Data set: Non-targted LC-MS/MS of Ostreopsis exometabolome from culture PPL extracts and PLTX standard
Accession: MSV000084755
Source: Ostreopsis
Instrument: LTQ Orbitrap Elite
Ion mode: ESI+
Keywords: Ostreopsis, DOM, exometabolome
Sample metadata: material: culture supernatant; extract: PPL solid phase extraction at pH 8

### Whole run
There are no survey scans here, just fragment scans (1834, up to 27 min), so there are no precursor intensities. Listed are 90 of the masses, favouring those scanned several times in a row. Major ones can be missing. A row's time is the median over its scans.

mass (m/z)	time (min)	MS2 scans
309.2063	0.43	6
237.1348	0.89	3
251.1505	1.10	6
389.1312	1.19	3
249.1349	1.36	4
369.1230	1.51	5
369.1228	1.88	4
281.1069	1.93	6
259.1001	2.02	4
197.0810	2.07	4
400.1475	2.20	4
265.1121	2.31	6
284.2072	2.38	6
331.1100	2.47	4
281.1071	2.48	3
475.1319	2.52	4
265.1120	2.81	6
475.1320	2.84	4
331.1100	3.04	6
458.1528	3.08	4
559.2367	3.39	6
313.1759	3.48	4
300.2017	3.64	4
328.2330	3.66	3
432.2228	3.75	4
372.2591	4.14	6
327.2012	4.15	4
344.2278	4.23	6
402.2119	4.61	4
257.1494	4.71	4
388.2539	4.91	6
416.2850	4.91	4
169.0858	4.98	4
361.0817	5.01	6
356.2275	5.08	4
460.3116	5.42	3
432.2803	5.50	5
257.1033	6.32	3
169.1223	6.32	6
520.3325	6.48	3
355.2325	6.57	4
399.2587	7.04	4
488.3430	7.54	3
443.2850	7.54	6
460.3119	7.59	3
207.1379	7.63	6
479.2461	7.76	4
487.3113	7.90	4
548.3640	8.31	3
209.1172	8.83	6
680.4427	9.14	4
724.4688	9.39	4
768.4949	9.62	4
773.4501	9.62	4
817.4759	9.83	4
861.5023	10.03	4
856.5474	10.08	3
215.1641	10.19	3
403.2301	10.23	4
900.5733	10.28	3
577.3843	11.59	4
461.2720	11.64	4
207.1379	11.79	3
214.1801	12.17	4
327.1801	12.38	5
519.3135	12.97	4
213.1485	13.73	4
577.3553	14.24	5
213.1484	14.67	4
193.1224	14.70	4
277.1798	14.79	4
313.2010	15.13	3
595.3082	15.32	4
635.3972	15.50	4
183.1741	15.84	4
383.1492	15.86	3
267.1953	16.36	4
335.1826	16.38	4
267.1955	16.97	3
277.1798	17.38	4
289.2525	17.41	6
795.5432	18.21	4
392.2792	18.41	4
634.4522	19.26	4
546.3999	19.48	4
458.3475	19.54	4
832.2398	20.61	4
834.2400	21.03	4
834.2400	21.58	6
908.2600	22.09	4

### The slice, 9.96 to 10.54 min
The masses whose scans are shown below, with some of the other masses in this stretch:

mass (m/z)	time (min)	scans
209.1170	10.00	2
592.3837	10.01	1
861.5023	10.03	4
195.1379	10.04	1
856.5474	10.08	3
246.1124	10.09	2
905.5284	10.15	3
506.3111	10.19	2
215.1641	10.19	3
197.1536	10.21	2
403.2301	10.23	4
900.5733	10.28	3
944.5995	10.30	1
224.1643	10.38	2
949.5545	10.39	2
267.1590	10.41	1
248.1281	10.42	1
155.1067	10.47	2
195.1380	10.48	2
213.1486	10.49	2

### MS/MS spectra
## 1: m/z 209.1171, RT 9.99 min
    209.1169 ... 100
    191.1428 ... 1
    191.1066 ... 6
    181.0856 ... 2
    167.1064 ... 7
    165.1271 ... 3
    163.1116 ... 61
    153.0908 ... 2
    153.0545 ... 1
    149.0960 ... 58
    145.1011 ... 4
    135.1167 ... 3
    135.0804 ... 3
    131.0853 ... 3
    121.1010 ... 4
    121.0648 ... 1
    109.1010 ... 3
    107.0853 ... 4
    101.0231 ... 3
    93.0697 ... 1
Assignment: Ion C12H17O3+, likely [M+H]+ of C12H16O3; structure open. Estimated probability 0.91.
Peak assignments: 101.0231 C4H5O3+ (loss of C8H12); 107.0853 C8H11+ (loss of C4H6O3); 109.1010 C8H13+ (loss of C4H4O3); 121.1010 C9H13+ (loss of C3H4O3); 131.0853 C10H11+ (loss of C2H6O3); 135.0804 C9H11O+ (loss of C3H6O2); 135.1167 C10H15+ (loss of C2H2O3); 145.1011 C11H13+ (loss of CH2O2 + H2O); 149.0960 C10H13O+ (loss of C2H4O2); 163.1116 C11H15O+ (loss of CH2O2); 165.1271 C11H17O+ (loss of CO2); 167.1064 C10H15O2+ (loss of C2H2O); 191.1066 C12H15O2+ (loss of H2O); 209.1169 C12H17O3+ (precursor)

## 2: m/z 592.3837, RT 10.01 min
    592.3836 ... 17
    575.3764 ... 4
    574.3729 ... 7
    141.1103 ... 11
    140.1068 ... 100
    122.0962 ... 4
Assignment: The ion is C33H54NO8+. Estimated probability 0.91.
Peak assignments: 122.0962 C8H12N+; 140.1068 C8H14NO+; 574.3729 C33H52NO7+ (loss of H2O); 592.3836 C33H54NO8+ (precursor)

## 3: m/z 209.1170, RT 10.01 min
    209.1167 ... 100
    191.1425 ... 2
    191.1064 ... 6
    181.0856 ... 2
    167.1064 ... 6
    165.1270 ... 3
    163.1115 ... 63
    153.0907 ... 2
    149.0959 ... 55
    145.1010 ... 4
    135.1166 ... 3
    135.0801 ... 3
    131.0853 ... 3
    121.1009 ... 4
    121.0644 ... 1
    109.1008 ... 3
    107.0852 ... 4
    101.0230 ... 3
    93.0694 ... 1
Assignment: Ion C12H17O3+, likely [M+H]+ of C12H16O3; structure open. Estimated probability 0.91.
Peak assignments: 101.0230 C4H5O3+ (loss of C8H12); 107.0852 C8H11+ (loss of C4H6O3); 109.1008 C8H13+ (loss of C4H4O3); 121.1009 C9H13+ (loss of C3H4O3); 131.0853 C10H11+ (loss of C2H6O3); 135.0801 C9H11O+ (loss of C3H6O2); 135.1166 C10H15+ (loss of C2H2O3); 145.1010 C11H13+ (loss of CH2O2 + H2O); 149.0959 C10H13O+ (loss of C2H4O2); 163.1115 C11H15O+ (loss of CH2O2); 165.1270 C11H17O+ (loss of CO2); 167.1064 C10H15O2+ (loss of C2H2O); 191.1064 C12H15O2+ (loss of H2O); 209.1167 C12H17O3+ (precursor)

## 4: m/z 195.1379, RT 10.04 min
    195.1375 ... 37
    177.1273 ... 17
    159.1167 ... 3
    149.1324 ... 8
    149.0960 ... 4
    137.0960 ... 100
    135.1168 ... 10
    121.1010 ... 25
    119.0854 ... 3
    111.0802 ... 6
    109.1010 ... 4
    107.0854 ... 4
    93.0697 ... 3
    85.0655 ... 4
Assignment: The ion is C12H19O2+. Estimated probability 1.00.
Peak assignments: 85.0655 C5H9O+ (loss of C7H10O); 107.0854 C8H11+ (loss of C4H8O2); 109.1010 C8H13+ (loss of C4H6O2); 111.0802 C7H11O+ (loss of C5H8O); 121.1010 C9H13+ (loss of C3H6O2); 135.1168 C10H15+ (loss of C2H4O2); 137.0960 C9H13O+ (loss of C3H6O); 149.1324 C11H17+ (loss of CH2O2); 177.1273 C12H17O+ (loss of H2O); 195.1375 C12H19O2+ (precursor)

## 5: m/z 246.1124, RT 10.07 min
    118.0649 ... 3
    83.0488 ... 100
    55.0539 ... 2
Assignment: The ion is C14H16NO3+. Estimated probability 1.00.
Peak assignments: 83.0488 C5H7O+ (loss of C9H9NO2)

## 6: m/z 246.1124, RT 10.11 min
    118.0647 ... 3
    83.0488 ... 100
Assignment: The ion is C14H16NO3+. Estimated probability 1.00.
Peak assignments: 83.0488 C5H7O+ (loss of C9H9NO2)

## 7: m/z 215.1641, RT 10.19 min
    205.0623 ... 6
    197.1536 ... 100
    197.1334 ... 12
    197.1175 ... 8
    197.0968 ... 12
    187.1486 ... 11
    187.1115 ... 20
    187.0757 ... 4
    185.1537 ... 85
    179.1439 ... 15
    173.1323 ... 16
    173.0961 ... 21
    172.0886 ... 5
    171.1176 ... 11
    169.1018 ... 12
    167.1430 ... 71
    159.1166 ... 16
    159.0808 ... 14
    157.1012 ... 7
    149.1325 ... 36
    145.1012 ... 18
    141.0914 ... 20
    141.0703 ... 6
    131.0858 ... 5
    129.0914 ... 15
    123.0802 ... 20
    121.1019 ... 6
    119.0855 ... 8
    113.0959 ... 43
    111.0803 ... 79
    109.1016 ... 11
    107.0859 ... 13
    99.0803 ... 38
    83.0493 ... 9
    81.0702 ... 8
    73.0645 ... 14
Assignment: Ion C12H23O3+, likely [M+H]+ of C12H22O3; structure open. Estimated probability 0.89.
Peak assignments: 73.0645 C4H9O+ (loss of C8H14O2); 81.0702 C6H9+ (loss of C6H14O3); 83.0493 C5H7O+ (loss of C7H16O2); 99.0803 C6H11O+ (loss of C6H12O2); 107.0859 C8H11+; 109.1016 C8H13+ (loss of C4H10O3); 111.0803 C7H11O+ (loss of C5H12O2); 113.0959 C7H13O+ (loss of C5H10O2); 119.0855 C9H11+; 121.1019 C9H13+; 129.0914 C7H13O2+ (loss of C5H10O); 131.0858 C10H11+; 141.0914 C8H13O2+ (loss of C4H10O); 145.1012 C11H13+; 149.1325 C11H17+; 167.1430 C11H19O+ (loss of CH4O2); 185.1537 C11H21O2+ (loss of CH2O); 197.1536 C12H21O2+ (loss of H2O)

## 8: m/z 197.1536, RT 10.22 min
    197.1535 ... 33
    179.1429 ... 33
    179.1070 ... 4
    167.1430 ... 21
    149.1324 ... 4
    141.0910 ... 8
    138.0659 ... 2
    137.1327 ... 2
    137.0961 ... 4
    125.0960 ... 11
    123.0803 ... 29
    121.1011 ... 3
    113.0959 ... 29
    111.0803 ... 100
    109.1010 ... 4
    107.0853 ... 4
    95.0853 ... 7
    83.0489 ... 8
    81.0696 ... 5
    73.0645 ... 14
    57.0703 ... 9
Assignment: The ion is C12H21O2+. Estimated probability 0.99.
Peak assignments: 57.0703 C4H9+ (loss of C8H12O2); 73.0645 C4H9O+ (loss of C8H12O); 81.0696 C6H9+ (loss of C6H12O2); 83.0489 C5H7O+ (loss of C7H14O); 95.0853 C7H11+ (loss of C5H10O2); 107.0853 C8H11+ (loss of C4H10O2); 109.1010 C8H13+ (loss of C4H8O2); 111.0803 C7H11O+ (loss of C5H10O); 113.0959 C7H13O+ (loss of C5H8O); 123.0803 C8H11O+ (loss of C4H10O); 125.0960 C8H13O+ (loss of C4H8O); 137.0961 C9H13O+ (loss of C3H8O); 141.0910 C8H13O2+ (loss of C4H8); 167.1430 C11H19O+ (loss of CH2O); 179.1429 C12H19O+ (loss of H2O); 197.1535 C12H21O2+ (precursor)

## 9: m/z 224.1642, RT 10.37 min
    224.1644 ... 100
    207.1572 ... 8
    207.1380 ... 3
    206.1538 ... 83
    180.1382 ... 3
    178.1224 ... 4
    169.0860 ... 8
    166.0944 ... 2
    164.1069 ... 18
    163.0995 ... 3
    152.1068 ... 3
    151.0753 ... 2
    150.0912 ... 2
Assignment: Ion C13H22NO2+, likely [M+H]+ of C13H21NO2; structure open. Estimated probability 0.83.
Peak assignments: 164.1069 C10H14NO+ (loss of C3H8O); 178.1224 C11H16NO+ (loss of C2H6O); 206.1538 C13H20NO+ (loss of H2O); 224.1644 C13H22NO2+ (precursor)

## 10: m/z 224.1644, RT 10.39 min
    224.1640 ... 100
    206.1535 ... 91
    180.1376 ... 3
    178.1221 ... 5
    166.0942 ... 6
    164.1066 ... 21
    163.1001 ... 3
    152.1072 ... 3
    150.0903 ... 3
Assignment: Ion C13H22NO2+, likely [M+H]+ of C13H21NO2; structure open. Estimated probability 0.93.
Peak assignments: 164.1066 C10H14NO+ (loss of C3H8O); 178.1221 C11H16NO+ (loss of C2H6O); 206.1535 C13H20NO+ (loss of H2O); 224.1640 C13H22NO2+ (precursor)

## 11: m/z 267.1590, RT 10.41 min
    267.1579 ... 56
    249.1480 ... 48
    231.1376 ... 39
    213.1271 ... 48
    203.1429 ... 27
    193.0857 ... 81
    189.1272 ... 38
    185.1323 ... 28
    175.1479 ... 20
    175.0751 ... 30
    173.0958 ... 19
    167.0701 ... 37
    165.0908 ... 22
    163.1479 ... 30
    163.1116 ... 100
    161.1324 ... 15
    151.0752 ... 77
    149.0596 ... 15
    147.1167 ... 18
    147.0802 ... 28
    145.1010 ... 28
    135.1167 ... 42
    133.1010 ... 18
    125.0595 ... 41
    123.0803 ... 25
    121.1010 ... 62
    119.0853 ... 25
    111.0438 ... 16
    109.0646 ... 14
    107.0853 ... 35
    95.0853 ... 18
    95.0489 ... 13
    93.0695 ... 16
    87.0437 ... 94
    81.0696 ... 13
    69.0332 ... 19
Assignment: The ion is C15H23O4+. Estimated probability 1.00.
Peak assignments: 69.0332 C4H5O+ (loss of C11H18O3); 81.0696 C6H9+ (loss of C9H14O4); 87.0437 C4H7O2+ (loss of C11H16O2); 93.0695 C7H9+ (loss of C8H14O4); 95.0489 C6H7O+ (loss of C9H16O3); 95.0853 C7H11+ (loss of C8H12O4); 107.0853 C8H11+ (loss of C7H12O4); 109.0646 C7H9O+ (loss of C8H14O3); 111.0438 C6H7O2+ (loss of C9H16O2); 119.0853 C9H11+ (loss of C6H12O4); 121.1010 C9H13+ (loss of C6H10O4); 123.0803 C8H11O+ (loss of C7H12O3); 125.0595 C7H9O2+ (loss of C8H14O2); 133.1010 C10H13+ (loss of C5H10O4); 135.1167 C10H15+ (loss of C5H8O4); 145.1010 C11H13+ (loss of C4H10O4); 147.0802 C10H11O+ (loss of C5H12O3); 147.1167 C11H15+ (loss of C4H8O4); 149.0596 C9H9O2+ (loss of C6H14O2); 151.0752 C9H11O2+ (loss of C6H12O2); 161.1324 C12H17+ (loss of C3H6O4); 163.1116 C11H15O+ (loss of C4H8O3); 163.1479 C12H19+ (loss of C3H4O4); 165.0908 C10H13O2+ (loss of C5H10O2); 167.0701 C9H11O3+ (loss of C6H12O); 173.0958 C12H13O+; 175.1479 C13H19+ (loss of C2H4O4); 185.1323 C14H17+; 189.1272 C13H17O+ (loss of C2H6O3); 193.0857 C11H13O3+ (loss of C4H10O); 203.1429 C14H19O+ (loss of CH2O2 + H2O); 213.1271 C15H17O+ (loss of 3 H2O); 231.1376 C15H19O2+ (loss of 2 H2O); 249.1480 C15H21O3+ (loss of H2O); 267.1579 C15H23O4+ (precursor)

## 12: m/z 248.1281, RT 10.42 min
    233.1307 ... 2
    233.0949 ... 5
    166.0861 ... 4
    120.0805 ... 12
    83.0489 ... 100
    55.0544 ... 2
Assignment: Ion C14H18NO3+, likely [M+H]+ of C14H17NO3; structure open. Estimated probability 0.98. Class: Carboxylic acids and derivatives.
Ranked candidates for C14H17NO3 [M+H]+: 0.35 2-(3-methylbut-2-enoylamino)-3-phenylpropanoic acid, CC(C)=CC(=O)NC(Cc1ccccc1)C(=O)O; 0.07 CC=C(C)C(=O)NC(Cc1ccccc1)C(=O)O (in silico); 0.58 none of these
Peak assignments: 83.0489 C5H7O+ (loss of C9H11NO2); 120.0805 C8H10N+ (loss of C6H8O3)

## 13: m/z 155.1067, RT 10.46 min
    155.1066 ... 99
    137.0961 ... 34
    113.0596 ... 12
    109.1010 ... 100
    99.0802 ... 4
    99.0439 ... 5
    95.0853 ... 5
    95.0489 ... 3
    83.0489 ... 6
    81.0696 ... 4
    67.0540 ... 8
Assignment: Ion C9H15O2+, likely [M+H]+ of C9H14O2; structure open. Estimated probability 0.96.
Ranked candidates for C9H14O2 [M+H]+: 0.43 2-nonen-4-olide, CCCCCC1C=CC(=O)O1; 0.05 2-butan-2-yl-2,3-dihydropyran-6-one, CCC(C)C1CC=CC(=O)O1; 0.03 2-butyl-3-methyl-2H-furan-5-one, CCCCC1OC(=O)C=C1C; 0.49 none of these
Peak assignments: 67.0540 C5H7+ (loss of C4H8O2); 83.0489 C5H7O+ (loss of C4H8O); 95.0853 C7H11+ (loss of C2H4O2); 99.0439 C5H7O2+ (loss of C4H8); 99.0802 C6H11O+ (loss of C3H4O); 109.1010 C8H13+ (loss of CH2O2); 113.0596 C6H9O2+ (loss of C3H6); 137.0961 C9H13O+ (loss of H2O); 155.1066 C9H15O2+ (precursor)

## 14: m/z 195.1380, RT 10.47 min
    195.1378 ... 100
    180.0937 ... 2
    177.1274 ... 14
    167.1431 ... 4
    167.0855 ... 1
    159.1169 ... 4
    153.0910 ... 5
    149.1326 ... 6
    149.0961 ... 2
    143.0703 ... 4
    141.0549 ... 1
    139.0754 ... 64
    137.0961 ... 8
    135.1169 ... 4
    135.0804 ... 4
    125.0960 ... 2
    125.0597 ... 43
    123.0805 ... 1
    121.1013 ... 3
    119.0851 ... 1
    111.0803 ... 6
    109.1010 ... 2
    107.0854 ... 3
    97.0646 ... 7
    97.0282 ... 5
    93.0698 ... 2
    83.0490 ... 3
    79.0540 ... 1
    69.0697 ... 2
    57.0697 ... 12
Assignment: The ion is C12H19O2+. Estimated probability 1.00.
Peak assignments: 57.0697 C4H9+ (loss of C8H10O2); 83.0490 C5H7O+ (loss of C7H12O); 97.0282 C5H5O2+ (loss of C7H14); 97.0646 C6H9O+ (loss of C6H10O); 107.0854 C8H11+ (loss of C4H8O2); 111.0803 C7H11O+ (loss of C5H8O); 121.1013 C9H13+ (loss of C3H6O2); 125.0597 C7H9O2+ (loss of C5H10); 135.0804 C9H11O+ (loss of C3H8O); 135.1169 C10H15+ (loss of C2H4O2); 137.0961 C9H13O+ (loss of C3H6O); 139.0754 C8H11O2+ (loss of C4H8); 149.1326 C11H17+ (loss of CH2O2); 153.0910 C9H13O2+ (loss of C3H6); 159.1169 C12H15+ (loss of 2 H2O); 167.1431 C11H19O+ (loss of CO); 177.1274 C12H17O+ (loss of H2O); 195.1378 C12H19O2+ (precursor)

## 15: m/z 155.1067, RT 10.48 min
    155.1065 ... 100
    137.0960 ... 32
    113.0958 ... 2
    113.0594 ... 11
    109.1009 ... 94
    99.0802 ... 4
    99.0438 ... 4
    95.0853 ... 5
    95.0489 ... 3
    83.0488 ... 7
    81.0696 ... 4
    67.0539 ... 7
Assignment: Ion C9H15O2+, likely [M+H]+ of C9H14O2; structure open. Estimated probability 0.96.
Ranked candidates for C9H14O2 [M+H]+: 0.43 2-nonen-4-olide, CCCCCC1C=CC(=O)O1; 0.05 2-butan-2-yl-2,3-dihydropyran-6-one, CCC(C)C1CC=CC(=O)O1; 0.03 2-butyl-3-methyl-2H-furan-5-one, CCCCC1OC(=O)C=C1C; 0.49 none of these
Peak assignments: 67.0539 C5H7+ (loss of C4H8O2); 83.0488 C5H7O+ (loss of C4H8O); 95.0853 C7H11+ (loss of C2H4O2); 99.0802 C6H11O+ (loss of C3H4O); 109.1009 C8H13+ (loss of CH2O2); 113.0594 C6H9O2+ (loss of C3H6); 137.0960 C9H13O+ (loss of H2O); 155.1065 C9H15O2+ (precursor)

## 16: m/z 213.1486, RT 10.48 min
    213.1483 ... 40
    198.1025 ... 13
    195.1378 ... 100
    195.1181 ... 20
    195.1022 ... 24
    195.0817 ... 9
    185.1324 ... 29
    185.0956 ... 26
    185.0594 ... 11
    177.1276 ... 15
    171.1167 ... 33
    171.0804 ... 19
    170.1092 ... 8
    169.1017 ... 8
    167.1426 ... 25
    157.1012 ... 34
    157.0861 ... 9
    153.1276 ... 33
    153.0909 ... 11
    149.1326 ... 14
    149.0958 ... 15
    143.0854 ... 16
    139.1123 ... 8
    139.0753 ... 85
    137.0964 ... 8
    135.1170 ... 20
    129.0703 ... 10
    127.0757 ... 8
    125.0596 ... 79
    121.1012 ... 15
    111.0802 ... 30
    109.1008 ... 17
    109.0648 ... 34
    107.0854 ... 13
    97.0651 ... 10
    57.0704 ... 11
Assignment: The ion is C12H21O3+. Estimated probability 1.00.
Peak assignments: 57.0704 C4H9+ (loss of C8H12O3); 97.0651 C6H9O+ (loss of C6H12O2); 107.0854 C8H11+ (loss of C4H10O3); 109.0648 C7H9O+ (loss of C5H12O2); 109.1008 C8H13+ (loss of C4H8O3); 111.0802 C7H11O+ (loss of C5H10O2); 121.1012 C9H13+ (loss of C3H8O3); 125.0596 C7H9O2+ (loss of C5H12O); 127.0757 C7H11O2+ (loss of C5H10O); 129.0703 C10H9+; 135.1170 C10H15+ (loss of C2H6O3); 137.0964 C9H13O+ (loss of C3H8O2); 139.0753 C8H11O2+ (loss of C4H10O); 139.1123 C9H15O+ (loss of C3H6O2); 143.0854 C11H11+; 149.0958 C10H13O+; 149.1326 C11H17+ (loss of CH2O2 + H2O); 153.0909 C9H13O2+ (loss of C3H8O); 153.1276 C10H17O+ (loss of C2H4O2); 157.0861 C8H13O3+ (loss of C4H8); 167.1426 C11H19O+ (loss of CH2O2); 177.1276 C12H17O+ (loss of 2 H2O); 195.1378 C12H19O2+ (loss of H2O); 213.1483 C12H21O3+ (precursor)

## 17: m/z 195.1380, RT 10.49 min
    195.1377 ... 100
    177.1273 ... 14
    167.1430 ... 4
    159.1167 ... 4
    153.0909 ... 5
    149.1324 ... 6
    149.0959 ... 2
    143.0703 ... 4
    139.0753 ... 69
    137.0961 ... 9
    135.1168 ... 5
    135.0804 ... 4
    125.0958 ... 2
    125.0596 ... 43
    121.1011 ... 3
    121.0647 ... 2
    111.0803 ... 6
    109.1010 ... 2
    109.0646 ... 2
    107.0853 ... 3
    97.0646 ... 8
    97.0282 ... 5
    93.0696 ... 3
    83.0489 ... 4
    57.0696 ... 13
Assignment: The ion is C12H19O2+. Estimated probability 1.00.
Peak assignments: 57.0696 C4H9+ (loss of C8H10O2); 83.0489 C5H7O+ (loss of C7H12O); 97.0282 C5H5O2+ (loss of C7H14); 97.0646 C6H9O+ (loss of C6H10O); 107.0853 C8H11+ (loss of C4H8O2); 111.0803 C7H11O+ (loss of C5H8O); 121.1011 C9H13+ (loss of C3H6O2); 125.0596 C7H9O2+ (loss of C5H10); 135.0804 C9H11O+ (loss of C3H8O); 135.1168 C10H15+ (loss of C2H4O2); 137.0961 C9H13O+ (loss of C3H6O); 139.0753 C8H11O2+ (loss of C4H8); 149.1324 C11H17+ (loss of CH2O2); 153.0909 C9H13O2+ (loss of C3H6); 159.1167 C12H15+ (loss of 2 H2O); 167.1430 C11H19O+ (loss of CO); 177.1273 C12H17O+ (loss of H2O); 195.1377 C12H19O2+ (precursor)

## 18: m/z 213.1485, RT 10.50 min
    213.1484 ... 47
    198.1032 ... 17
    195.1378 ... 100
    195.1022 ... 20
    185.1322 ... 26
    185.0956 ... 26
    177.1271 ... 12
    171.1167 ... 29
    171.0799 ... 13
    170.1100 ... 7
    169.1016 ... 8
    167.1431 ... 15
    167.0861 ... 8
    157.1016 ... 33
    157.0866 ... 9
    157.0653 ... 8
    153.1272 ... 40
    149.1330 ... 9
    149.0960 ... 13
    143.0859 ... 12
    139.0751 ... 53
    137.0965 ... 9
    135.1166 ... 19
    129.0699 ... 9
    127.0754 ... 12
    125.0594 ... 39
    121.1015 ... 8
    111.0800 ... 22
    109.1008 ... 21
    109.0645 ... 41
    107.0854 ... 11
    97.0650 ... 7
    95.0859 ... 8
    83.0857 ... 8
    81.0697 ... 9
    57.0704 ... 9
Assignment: The ion is C12H21O3+. Estimated probability 1.00.
Peak assignments: 57.0704 C4H9+ (loss of C8H12O3); 81.0697 C6H9+ (loss of C6H12O3); 83.0857 C6H11+ (loss of C6H10O3); 95.0859 C7H11+ (loss of C5H10O3); 97.0650 C6H9O+ (loss of C6H12O2); 107.0854 C8H11+ (loss of C4H10O3); 109.0645 C7H9O+ (loss of C5H12O2); 109.1008 C8H13+ (loss of C4H8O3); 111.0800 C7H11O+ (loss of C5H10O2); 121.1015 C9H13+ (loss of C3H8O3); 125.0594 C7H9O2+ (loss of C5H12O); 127.0754 C7H11O2+ (loss of C5H10O); 129.0699 C10H9+; 135.1166 C10H15+ (loss of C2H6O3); 137.0965 C9H13O+ (loss of C3H8O2); 139.0751 C8H11O2+ (loss of C4H10O); 143.0859 C11H11+; 149.0960 C10H13O+; 149.1330 C11H17+ (loss of CH2O2 + H2O); 153.1272 C10H17O+ (loss of C2H4O2); 157.0866 C8H13O3+ (loss of C4H8); 167.1431 C11H19O+ (loss of CH2O2); 177.1271 C12H17O+ (loss of 2 H2O); 195.1378 C12H19O2+ (loss of H2O); 213.1484 C12H21O3+ (precursor)

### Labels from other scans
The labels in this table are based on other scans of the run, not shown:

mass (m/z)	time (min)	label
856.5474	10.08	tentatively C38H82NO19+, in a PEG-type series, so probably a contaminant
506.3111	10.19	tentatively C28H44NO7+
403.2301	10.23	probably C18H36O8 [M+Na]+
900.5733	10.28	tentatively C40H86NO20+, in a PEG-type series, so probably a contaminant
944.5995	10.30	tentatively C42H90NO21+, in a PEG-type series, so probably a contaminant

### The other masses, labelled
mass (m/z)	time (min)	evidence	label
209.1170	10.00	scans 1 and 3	probably C12H16O3 [M+H]+
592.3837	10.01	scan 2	C33H54NO8+
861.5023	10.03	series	probably a PEG-type polymer or detergent, one of a series with steps of C2H4O
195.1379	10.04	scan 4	C12H19O2+
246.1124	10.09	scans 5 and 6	C14H16NO3+
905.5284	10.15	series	probably a PEG-type polymer or detergent, one of a series with steps of C2H4O
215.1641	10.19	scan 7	probably C12H22O3 [M+H]+
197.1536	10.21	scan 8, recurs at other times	C12H21O2+ (perhaps background, or a peak's tail)
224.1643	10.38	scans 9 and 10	probably C13H21NO2 [M+H]+
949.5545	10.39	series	probably a PEG-type polymer or detergent, one of a series with steps of C2H4O
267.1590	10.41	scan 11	C15H23O4+
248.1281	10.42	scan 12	probably C14H17NO3 [M+H]+
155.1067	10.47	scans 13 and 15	probably C9H14O2 [M+H]+
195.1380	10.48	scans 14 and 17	C12H19O2+
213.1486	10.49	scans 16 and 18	C12H21O3+